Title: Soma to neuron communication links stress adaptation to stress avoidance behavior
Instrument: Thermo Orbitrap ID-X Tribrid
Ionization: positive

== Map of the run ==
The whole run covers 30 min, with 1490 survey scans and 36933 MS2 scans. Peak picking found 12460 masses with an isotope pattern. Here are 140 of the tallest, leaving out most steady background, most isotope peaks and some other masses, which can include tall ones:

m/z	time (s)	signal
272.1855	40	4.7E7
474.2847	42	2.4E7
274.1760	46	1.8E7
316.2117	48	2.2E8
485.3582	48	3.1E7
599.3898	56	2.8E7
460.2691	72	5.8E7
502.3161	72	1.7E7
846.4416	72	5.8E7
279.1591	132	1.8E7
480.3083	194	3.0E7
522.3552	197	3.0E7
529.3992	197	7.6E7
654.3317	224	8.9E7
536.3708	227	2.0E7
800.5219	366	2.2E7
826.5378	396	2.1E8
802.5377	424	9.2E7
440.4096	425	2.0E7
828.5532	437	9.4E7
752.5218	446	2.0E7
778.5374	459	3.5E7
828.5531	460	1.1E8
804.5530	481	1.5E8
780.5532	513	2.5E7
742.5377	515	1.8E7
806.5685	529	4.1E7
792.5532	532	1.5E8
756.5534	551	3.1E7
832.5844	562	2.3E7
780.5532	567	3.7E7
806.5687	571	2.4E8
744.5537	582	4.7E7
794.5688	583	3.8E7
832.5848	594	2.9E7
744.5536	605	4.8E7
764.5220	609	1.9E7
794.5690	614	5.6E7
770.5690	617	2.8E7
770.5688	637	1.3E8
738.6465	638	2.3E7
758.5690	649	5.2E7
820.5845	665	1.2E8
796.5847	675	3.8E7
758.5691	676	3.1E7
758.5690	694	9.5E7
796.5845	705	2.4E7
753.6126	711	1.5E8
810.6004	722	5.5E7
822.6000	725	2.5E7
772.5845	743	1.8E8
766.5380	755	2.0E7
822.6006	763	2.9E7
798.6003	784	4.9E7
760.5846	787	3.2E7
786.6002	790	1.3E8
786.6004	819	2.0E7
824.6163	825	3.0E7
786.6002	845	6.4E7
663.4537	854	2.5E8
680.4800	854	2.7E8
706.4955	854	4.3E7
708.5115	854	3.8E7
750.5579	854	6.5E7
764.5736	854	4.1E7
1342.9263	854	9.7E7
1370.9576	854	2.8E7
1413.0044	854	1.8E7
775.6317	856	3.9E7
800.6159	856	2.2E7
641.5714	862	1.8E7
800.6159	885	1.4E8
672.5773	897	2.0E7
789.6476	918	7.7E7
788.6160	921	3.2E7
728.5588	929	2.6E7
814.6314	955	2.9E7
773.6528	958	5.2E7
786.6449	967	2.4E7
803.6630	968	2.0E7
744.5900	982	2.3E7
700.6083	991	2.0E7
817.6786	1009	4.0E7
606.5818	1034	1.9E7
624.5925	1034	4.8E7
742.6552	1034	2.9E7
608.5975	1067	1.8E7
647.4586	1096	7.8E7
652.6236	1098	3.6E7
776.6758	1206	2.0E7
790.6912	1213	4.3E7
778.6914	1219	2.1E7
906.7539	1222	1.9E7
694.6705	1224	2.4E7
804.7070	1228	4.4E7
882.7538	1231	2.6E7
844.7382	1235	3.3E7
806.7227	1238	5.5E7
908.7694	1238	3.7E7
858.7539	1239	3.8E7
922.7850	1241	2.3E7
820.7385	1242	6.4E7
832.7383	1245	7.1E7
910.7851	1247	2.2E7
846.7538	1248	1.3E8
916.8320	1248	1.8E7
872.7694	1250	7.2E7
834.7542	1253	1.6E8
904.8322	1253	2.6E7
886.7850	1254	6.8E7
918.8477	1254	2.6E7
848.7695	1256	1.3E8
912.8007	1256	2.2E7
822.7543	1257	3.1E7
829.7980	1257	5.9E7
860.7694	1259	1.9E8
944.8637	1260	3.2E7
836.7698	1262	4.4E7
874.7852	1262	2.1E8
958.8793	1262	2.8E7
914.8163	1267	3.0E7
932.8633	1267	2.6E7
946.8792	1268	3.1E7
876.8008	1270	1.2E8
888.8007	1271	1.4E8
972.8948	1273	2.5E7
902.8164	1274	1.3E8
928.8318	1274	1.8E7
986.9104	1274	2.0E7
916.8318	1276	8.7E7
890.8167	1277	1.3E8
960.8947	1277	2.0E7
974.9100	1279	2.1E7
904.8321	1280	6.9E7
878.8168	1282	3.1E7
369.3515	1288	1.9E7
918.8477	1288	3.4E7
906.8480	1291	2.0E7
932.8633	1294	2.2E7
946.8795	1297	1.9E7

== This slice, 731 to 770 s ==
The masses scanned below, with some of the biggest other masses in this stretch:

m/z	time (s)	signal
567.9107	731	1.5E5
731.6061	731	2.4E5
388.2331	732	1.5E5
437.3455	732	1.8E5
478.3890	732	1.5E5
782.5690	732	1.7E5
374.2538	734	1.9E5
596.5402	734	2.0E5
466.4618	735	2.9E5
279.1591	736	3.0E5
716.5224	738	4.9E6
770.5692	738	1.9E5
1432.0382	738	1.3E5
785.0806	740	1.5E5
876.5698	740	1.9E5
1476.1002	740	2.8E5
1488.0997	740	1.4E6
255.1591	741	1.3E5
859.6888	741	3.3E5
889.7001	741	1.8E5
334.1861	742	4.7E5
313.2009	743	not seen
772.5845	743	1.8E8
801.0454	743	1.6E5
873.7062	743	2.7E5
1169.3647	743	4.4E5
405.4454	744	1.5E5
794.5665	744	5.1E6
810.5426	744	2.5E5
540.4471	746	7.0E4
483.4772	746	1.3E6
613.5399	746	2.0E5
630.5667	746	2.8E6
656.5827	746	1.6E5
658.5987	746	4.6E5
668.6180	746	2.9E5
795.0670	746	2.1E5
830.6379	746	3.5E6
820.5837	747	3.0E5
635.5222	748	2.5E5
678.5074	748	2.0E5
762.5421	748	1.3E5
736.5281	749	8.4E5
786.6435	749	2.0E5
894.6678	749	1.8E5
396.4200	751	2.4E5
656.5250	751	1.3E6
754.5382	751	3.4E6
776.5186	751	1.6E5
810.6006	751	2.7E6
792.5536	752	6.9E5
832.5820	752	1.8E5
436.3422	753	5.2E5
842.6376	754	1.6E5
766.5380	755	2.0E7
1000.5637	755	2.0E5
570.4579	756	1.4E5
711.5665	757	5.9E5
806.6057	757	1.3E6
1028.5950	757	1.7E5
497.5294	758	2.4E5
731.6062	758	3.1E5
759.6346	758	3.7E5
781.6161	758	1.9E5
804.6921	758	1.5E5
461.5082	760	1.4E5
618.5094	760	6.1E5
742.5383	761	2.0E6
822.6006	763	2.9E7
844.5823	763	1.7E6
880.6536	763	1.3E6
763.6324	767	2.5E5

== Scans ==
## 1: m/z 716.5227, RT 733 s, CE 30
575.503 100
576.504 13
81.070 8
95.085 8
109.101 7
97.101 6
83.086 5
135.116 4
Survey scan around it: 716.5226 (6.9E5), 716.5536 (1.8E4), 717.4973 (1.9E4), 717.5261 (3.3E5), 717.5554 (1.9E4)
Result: phosphatidylethanolamine; PE 34:2; C39H74NO8P; [M+H]+.
Assigned peaks:
  575.503 = C37H67O4+
  135.116 = C10H15+
  109.101 = C8H13+
  97.101 = C7H13+
  95.085 = C7H11+
  83.086 = C6H11+
  81.070 = C6H9+

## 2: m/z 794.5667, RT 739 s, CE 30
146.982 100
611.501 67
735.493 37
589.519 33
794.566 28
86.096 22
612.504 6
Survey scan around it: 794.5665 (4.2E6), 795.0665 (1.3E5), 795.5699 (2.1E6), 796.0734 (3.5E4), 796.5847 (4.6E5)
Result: Tentative composition C43H82NNaO8P+.
Assigned peaks:
  794.566 = precursor
  735.493 = C40H73NaO8P+
  589.519 = C38H69O4+
  146.982 = C2H5NaO4P+
  86.096 = C5H12N+

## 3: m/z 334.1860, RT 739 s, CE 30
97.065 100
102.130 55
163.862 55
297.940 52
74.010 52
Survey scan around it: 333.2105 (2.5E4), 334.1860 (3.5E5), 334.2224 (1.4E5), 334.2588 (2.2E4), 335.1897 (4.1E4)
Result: Tentative composition C15H28NO7+. A better scan would help confirm this. Some main peaks are unassigned, so the spectrum may be mixed.

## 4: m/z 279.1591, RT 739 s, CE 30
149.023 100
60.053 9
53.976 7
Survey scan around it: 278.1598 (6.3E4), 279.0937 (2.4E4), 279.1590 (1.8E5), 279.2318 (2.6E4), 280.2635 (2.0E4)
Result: Tentative composition C16H23O4+.
Assigned peaks:
  149.023 = C8H5O3+
Structure candidates for C16H22O4 [M+H]+, most likely first:
  Dibutyl phthalate, CCCCOC(=O)c1ccccc1C(=O)OCCCC, p=26%
  Octyl hydrogen phthalate, CCCCCCCCOC(=O)c1ccccc1C(=O)O, p=4%
  Diisobutyl phthalate, CC(C)COC(=O)c1ccccc1C(=O)OCC(C)C, p=4%
  not listed, p=66%

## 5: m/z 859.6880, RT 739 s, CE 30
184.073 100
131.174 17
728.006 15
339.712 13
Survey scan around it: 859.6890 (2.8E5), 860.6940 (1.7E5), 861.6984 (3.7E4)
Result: C48H96N2O8P+; most likely C48H92NO8P as [M+NH4]+. No structure assigned. A better scan would help confirm this.
Assigned peaks:
  184.073 = C5H15NO4P+

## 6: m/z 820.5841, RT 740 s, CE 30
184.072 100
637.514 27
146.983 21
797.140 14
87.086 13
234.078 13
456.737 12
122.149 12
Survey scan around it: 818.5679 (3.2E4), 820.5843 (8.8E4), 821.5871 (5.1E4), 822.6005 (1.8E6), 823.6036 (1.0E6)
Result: Tentative composition C47H83NO8P+.
Assigned peaks:
  637.514 = C35H74O7P+
  184.072 = C5H15NO4P+

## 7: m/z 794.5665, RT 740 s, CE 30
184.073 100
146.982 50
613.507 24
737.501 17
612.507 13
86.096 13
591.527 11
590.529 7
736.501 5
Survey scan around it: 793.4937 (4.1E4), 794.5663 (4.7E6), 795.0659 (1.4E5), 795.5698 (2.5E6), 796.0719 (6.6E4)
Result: Tentative composition C43H82NNaO8P+. Class: Glycerophospholipids.
Assigned peaks:
  612.507 = C34H72NNaO4P+
  590.529 = C41H68NO+
  146.982 = C2H5NaO4P+
  86.096 = C5H12N+

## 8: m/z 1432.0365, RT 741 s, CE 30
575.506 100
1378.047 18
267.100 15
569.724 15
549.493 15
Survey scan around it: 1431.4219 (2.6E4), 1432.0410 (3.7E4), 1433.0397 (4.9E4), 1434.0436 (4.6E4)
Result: Appears at about the same time as scan 1, and the two masses fit one molecule, C39H74NO8P, as [M+H]+ there and [2M+H]+ here. The ion is then C78H149N2O16P2+.

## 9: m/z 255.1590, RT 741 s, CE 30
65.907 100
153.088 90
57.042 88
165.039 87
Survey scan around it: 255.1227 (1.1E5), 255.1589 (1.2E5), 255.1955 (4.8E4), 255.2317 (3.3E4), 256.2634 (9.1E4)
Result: Tentative composition C14H23O4+. A better scan would help confirm this. Some main peaks are unassigned, so the spectrum may be mixed. The spectrum may be mixed.

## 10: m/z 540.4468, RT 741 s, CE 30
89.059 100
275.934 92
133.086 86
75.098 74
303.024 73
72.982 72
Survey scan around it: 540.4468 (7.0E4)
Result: Tentative composition C28H62NO8+. Some main peaks are unassigned, so the spectrum may be mixed.

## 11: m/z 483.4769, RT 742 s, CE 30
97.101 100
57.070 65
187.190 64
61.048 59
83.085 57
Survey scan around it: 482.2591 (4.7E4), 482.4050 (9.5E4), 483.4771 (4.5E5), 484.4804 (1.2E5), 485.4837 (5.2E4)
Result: Tentative composition C31H63O3+. A better scan would help confirm this.
Assigned peaks:
  97.101 = C7H13+
  83.085 = C6H11+
  57.070 = C4H9+
Structure candidates for C31H62O3 [M+H]+, most likely first:
  Methyl 30-hydroxytriacontanoate, COC(=O)CCCCCCCCCCCCCCCCCCCCCCCCCCCCCO, p=7%
  omega-hydroxyhentriacontanoic acid, O=C(O)CCCCCCCCCCCCCCCCCCCCCCCCCCCCCCO, p=5%
  methyl (5S)-5-hydroxytriacontanoate, CCCCCCCCCCCCCCCCCCCCCCCCCC(O)CCCC(=O)OC, p=3%
  not listed, p=85%

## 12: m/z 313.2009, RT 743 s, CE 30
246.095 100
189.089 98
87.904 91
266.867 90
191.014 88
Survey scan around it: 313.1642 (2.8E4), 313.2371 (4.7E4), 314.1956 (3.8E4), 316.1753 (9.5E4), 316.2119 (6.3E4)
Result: Tentative composition C17H29O5+. This ion alone may not settle the call. Some main peaks are unassigned, so the spectrum may be mixed.

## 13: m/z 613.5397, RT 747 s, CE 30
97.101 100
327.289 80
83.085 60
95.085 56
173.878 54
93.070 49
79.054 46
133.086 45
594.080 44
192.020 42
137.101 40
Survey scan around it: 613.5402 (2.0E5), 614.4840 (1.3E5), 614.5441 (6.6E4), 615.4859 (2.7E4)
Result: Composition C37H73O6+; not identified further. This ion alone may not settle the call.
Assigned peaks:
  327.289 = C20H39O3+
  97.101 = C7H13+
  95.085 = C7H11+
  93.070 = C7H9+
  83.085 = C6H11+
  79.054 = C6H7+

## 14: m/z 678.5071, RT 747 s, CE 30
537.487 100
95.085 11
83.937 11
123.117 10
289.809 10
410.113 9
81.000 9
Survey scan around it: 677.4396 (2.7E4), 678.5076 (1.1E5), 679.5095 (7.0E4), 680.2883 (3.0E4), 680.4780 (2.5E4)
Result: Composition C36H73NO8P+; not identified further.
Assigned peaks:
  537.487 = C34H65O4+
  123.117 = C9H15+
  95.085 = C7H11+

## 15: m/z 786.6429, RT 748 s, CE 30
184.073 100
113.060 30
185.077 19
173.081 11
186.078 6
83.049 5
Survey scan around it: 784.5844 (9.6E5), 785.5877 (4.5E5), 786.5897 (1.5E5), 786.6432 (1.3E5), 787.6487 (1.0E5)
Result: Low-mass fragments fit 173.081 C9H9N4+, 113.060 C6H9O2+. The spectrum may be mixed.

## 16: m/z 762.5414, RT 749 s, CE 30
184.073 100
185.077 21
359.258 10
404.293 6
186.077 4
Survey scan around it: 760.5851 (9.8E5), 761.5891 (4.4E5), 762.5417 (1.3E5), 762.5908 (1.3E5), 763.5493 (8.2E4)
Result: [M+H]+ of PC O-36:7, C44H76NO7P (rule-based lipid annotation).
Assigned peaks:
  404.293 = C28H38NO+
  359.258 = C23H35O3+
  184.073 = C5H15NO4P+

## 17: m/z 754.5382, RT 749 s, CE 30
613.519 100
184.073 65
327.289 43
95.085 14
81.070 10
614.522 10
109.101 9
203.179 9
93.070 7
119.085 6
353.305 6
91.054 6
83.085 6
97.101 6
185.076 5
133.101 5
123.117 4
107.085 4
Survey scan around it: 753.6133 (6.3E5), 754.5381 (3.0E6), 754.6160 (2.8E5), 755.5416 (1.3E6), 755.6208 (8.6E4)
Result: Composition C42H77NO8P+; not identified further. Class: Glycerophospholipids.
Assigned peaks:
  613.519 = C40H69O4+
  353.305 = C22H41O3+
  327.289 = C20H39O3+
  203.179 = C15H23+
  184.073 = C5H15NO4P+
  133.101 = C10H13+
  123.117 = C9H15+
  119.085 = C9H11+
  109.101 = C8H13+
  107.085 = C8H11+
  97.101 = C7H13+
  95.085 = C7H11+
  93.070 = C7H9+
  91.054 = C7H7+
  83.085 = C6H11+
  81.070 = C6H9+

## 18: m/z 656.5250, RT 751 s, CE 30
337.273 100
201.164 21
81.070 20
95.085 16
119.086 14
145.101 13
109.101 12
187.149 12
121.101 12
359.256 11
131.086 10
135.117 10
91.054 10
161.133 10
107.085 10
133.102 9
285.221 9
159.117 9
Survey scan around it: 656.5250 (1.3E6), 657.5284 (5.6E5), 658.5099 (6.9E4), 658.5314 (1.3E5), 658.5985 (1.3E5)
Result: [M+NH4]+ of C41H66O5. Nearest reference: DG 18:2_20:5; the fit is partial. Belongs to diacylglycerol.
Assigned peaks:
  359.256 = C23H35O3+
  337.273 = C21H37O3+
  285.221 = C20H29O+
  201.164 = C15H21+
  187.149 = C14H19+
  161.133 = C12H17+
  159.117 = C12H15+
  145.101 = C11H13+
  135.117 = C10H15+
  133.102 = C10H13+
  131.086 = C10H11+
  121.101 = C9H13+
  119.086 = C9H11+
  109.101 = C8H13+
  107.085 = C8H11+
  95.085 = C7H11+
  91.054 = C7H7+

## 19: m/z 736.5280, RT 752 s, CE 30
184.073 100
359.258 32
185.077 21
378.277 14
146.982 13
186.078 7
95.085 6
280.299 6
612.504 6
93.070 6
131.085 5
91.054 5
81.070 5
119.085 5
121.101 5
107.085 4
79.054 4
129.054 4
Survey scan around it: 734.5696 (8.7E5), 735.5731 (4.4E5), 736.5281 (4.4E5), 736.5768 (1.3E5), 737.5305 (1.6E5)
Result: Composition C42H75NO7P+; not identified further. Class: Glycerophospholipids.
Assigned peaks:
  378.277 = C19H41NO4P+
  359.258 = C23H35O3+
  280.299 = C19H38N+
  184.073 = C5H15NO4P+
  131.085 = C10H11+
  129.054 = C6H9O3+
  121.101 = C9H13+
  119.085 = C9H11+
  107.085 = C8H11+
  95.085 = C7H11+
  93.070 = C7H9+
  91.054 = C7H7+
  81.070 = C6H9+
  79.054 = C6H7+

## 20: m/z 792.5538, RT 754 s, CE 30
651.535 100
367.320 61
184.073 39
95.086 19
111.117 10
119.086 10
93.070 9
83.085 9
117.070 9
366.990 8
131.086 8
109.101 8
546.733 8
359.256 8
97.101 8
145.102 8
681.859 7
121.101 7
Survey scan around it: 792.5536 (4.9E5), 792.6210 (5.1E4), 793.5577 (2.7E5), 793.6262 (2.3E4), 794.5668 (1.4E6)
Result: Composition C45H79NO8P+; not identified further. Class: Glycerophospholipids.
Assigned peaks:
  651.535 = C43H71O4+
  367.320 = C23H43O3+
  184.073 = C5H15NO4P+
  131.086 = C10H11+
  121.101 = C9H13+
  119.086 = C9H11+
  117.070 = C9H9+
  111.117 = C8H15+
  109.101 = C8H13+
  97.101 = C7H13+
  95.086 = C7H11+
  93.070 = C7H9+
  83.085 = C6H11+

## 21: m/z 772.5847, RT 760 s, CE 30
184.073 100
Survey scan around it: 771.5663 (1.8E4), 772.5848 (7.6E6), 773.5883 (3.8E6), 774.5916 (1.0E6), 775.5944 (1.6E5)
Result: C43H83NO8P+; most likely C43H82NO8P as [M+H]+. No structure assigned. Class: Glycerophospholipids.
Assigned peaks:
  184.073 = C5H15NO4P+

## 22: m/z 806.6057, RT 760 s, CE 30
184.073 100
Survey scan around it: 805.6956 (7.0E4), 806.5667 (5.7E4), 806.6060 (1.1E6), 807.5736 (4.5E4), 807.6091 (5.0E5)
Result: Composition C47H85NO7P+; not identified further. Class: Glycerophospholipids.
Assigned peaks:
  184.073 = C5H15NO4P+

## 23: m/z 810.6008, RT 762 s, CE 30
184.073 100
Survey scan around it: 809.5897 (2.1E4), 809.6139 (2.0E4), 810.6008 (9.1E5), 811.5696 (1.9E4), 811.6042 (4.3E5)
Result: Lipid PC 38:4 (C46H84NO8P, [M+H]+); chains and positions are not fixed.
Assigned peaks:
  184.073 = C5H15NO4P+

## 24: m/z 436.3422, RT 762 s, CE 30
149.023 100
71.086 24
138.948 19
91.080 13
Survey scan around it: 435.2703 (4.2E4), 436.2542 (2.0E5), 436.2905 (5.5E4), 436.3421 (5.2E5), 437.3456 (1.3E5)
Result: Composition C26H46NO4+; not identified further.
Assigned peaks:
  149.023 = C8H5O3+
  71.086 = C5H11+
Structure candidates for C26H42O4 [M+NH4]+, most likely first:
  Dinonyl phthalate, CCCCCCCCCOC(=O)c1ccccc1C(=O)OCCCCCCCCC, p=9%
  Octyl decyl phthalate, CCCCCCCCCCOC(=O)c1ccccc1C(=O)OCCCCCCCC, p=4%
  2-(6-ethylhexadecan-7-yloxycarbonyl)benzoic acid, CCCCCCCCCC(OC(=O)c1ccccc1C(=O)O)C(CC)CCCCC, p=4%
  not listed, p=83%

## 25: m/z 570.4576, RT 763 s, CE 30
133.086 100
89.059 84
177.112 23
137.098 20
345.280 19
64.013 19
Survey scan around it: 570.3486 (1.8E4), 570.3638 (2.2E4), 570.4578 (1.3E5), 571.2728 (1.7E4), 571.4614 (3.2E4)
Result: C29H64NO9+; most likely C29H60O9 as [M+NH4]+. No structure assigned. Class: Organooxygen compounds.
Assigned peaks:
  177.112 = C8H17O4+
  133.086 = C6H13O3+
  89.059 = C4H9O2+
Structure candidates for C29H60O9 [M+NH4]+, most likely first:
  CCCCCCCCCCCC(C)OCCOCCOCCOCCOCCOCCOCCOCCO, p=26%
  CCCCCCCCCCCCCOCCOCCOCCOCCOCCOCCOCCOCCO, p=14%
  CCCCCCCCCCC(CC)OCCOCCOCCOCCOCCOCCOCCOCCO (in silico), p=4%
  CCCCCCC(CCCCCC)OCCOCCOCCOCCOCCOCCOCCOCCO (in silico), p=3%
  not listed, p=53%

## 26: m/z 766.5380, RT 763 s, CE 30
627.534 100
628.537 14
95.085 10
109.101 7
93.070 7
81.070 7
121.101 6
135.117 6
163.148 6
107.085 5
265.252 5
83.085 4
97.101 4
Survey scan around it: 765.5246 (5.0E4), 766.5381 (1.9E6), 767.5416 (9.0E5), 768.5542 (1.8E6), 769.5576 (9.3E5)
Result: Composition C43H77NO8P+; not identified further. Class: Glycerophospholipids.
Assigned peaks:
  627.534 = C41H71O4+
  265.252 = C18H33O+
  163.148 = C12H19+
  135.117 = C10H15+
  121.101 = C9H13+
  109.101 = C8H13+
  107.085 = C8H11+
  97.101 = C7H13+
  95.085 = C7H11+
  93.070 = C7H9+
  83.085 = C6H11+
  81.070 = C6H9+

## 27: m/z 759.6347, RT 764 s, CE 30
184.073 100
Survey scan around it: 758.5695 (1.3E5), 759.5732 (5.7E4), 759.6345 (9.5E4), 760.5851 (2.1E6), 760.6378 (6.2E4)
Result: C43H88N2O6P+; most likely C43H87N2O6P as [M+H]+. No structure assigned. Class: Sphingolipids.
Assigned peaks:
  184.073 = C5H15NO4P+

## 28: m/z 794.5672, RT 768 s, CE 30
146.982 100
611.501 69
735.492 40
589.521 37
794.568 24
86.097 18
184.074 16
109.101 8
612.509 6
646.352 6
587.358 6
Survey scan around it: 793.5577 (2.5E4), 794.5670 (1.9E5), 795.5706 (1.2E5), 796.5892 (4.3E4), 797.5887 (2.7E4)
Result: Tentative composition C43H82NNaO8P+. Class: Glycerophospholipids.
Assigned peaks:
  794.568 = precursor
  735.492 = C40H73NaO8P+
  589.521 = C41H67NO+•
  146.982 = C2H5NaO4P+
  109.101 = C8H13+
  86.097 = C5H12N+

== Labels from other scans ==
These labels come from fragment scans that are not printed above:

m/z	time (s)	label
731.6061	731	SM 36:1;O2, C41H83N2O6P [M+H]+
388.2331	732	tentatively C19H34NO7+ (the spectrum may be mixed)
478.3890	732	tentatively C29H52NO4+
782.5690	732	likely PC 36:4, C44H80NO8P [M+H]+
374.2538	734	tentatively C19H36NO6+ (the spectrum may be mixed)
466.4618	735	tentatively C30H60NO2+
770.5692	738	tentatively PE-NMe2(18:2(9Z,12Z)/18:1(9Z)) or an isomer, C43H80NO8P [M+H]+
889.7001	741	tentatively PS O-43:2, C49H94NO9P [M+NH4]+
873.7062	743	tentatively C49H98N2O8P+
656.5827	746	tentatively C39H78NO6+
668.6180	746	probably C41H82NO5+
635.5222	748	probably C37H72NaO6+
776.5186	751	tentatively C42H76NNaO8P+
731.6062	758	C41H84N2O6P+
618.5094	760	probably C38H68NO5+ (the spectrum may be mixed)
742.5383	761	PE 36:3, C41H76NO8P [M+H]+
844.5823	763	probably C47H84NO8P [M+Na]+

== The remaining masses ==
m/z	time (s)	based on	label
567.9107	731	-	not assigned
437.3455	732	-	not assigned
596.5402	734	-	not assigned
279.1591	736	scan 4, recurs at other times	tentatively C16H23O4+ (perhaps background, or a peak's tail)
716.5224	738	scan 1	PE 34:2, C39H74NO8P [M+H]+
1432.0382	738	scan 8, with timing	probably [2M+H]+ of the molecule that gives 716.5224 (PE 34:2)
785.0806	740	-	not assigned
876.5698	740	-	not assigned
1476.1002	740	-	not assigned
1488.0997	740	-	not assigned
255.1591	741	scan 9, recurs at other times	tentatively C14H23O4+ (the spectrum may be mixed) (perhaps background, or a peak's tail)
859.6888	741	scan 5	probably C48H92NO8P [M+NH4]+
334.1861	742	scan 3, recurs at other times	tentatively C15H28NO7+ (the spectrum may be mixed) (perhaps background, or a peak's tail)
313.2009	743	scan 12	tentatively C17H29O5+ (the spectrum may be mixed) (not in the survey scan, so doubtful)
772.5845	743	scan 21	probably C43H82NO8P [M+H]+
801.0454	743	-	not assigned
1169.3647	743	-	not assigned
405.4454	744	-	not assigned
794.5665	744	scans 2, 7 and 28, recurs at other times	tentatively C43H82NNaO8P+ (perhaps background, or a peak's tail)
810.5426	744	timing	probably [M+K]+ of the molecule that gives 772.5845 (C43H82NO8P)
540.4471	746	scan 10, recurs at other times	tentatively C28H62NO8+ (the spectrum may be mixed) (perhaps background, or a peak's tail)
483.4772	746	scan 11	tentatively C31H63O3+
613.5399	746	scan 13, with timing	probably [M+H]+ of the molecule that gives 635.5222 (C37H72O6)
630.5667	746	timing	probably [M+NH4]+ of the molecule that gives 635.5222 (C37H72O6)
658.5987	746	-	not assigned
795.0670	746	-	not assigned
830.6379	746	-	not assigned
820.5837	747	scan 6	tentatively C47H83NO8P+
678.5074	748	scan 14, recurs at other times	C36H73NO8P+ (perhaps background, or a peak's tail)
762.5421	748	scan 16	PC O-36:7, C44H76NO7P [M+H]+
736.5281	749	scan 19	C42H75NO7P+
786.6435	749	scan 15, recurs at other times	not assigned (perhaps background, or a peak's tail)
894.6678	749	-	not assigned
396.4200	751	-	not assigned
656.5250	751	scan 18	tentatively DG 18:2_20:5 or an isomer, C41H66O5 [M+NH4]+
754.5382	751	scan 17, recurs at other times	C42H77NO8P+ (perhaps background, or a peak's tail)
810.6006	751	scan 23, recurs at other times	PC 38:4, C46H84NO8P [M+H]+ (perhaps background, or a peak's tail)
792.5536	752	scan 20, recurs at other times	C45H79NO8P+ (perhaps background, or a peak's tail)
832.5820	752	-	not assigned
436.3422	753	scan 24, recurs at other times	C26H46NO4+ (perhaps background, or a peak's tail)
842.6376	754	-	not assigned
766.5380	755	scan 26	C43H77NO8P+
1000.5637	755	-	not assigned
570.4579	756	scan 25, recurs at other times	probably C29H60O9 [M+NH4]+ (perhaps background, or a peak's tail)
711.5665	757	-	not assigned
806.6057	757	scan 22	C47H85NO7P+
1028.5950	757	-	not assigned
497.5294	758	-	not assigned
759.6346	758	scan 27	probably C43H87N2O6P [M+H]+
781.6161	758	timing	probably [M+Na]+ of the molecule that gives 759.6346 (C43H87N2O6P)
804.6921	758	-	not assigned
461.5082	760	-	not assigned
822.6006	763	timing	probably [M+H]+ of the molecule that gives 844.5823 (C47H84NO8P)
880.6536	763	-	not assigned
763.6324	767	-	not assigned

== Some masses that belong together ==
- At 738 s, 2 masses probably come from one molecule, PE 34:2 (C39H74NO8P): 716.5224 [M+H]+ and 1432.0382 [2M+H]+.
- At 743 s, 2 masses probably come from one molecule, C43H82NO8P: 772.5845 [M+H]+ and 810.5426 [M+K]+.
- At 748 s, 3 masses probably come from one molecule, C37H72O6: 635.5222 [M+Na]+, 613.5399 [M+H]+ and 630.5667 [M+NH4]+.
- At 758 s, 2 masses probably come from one molecule, C43H87N2O6P: 759.6346 [M+H]+ and 781.6161 [M+Na]+.
- At 763 s, 2 masses probably come from one molecule, C47H84NO8P: 844.5823 [M+Na]+ and 822.6006 [M+H]+.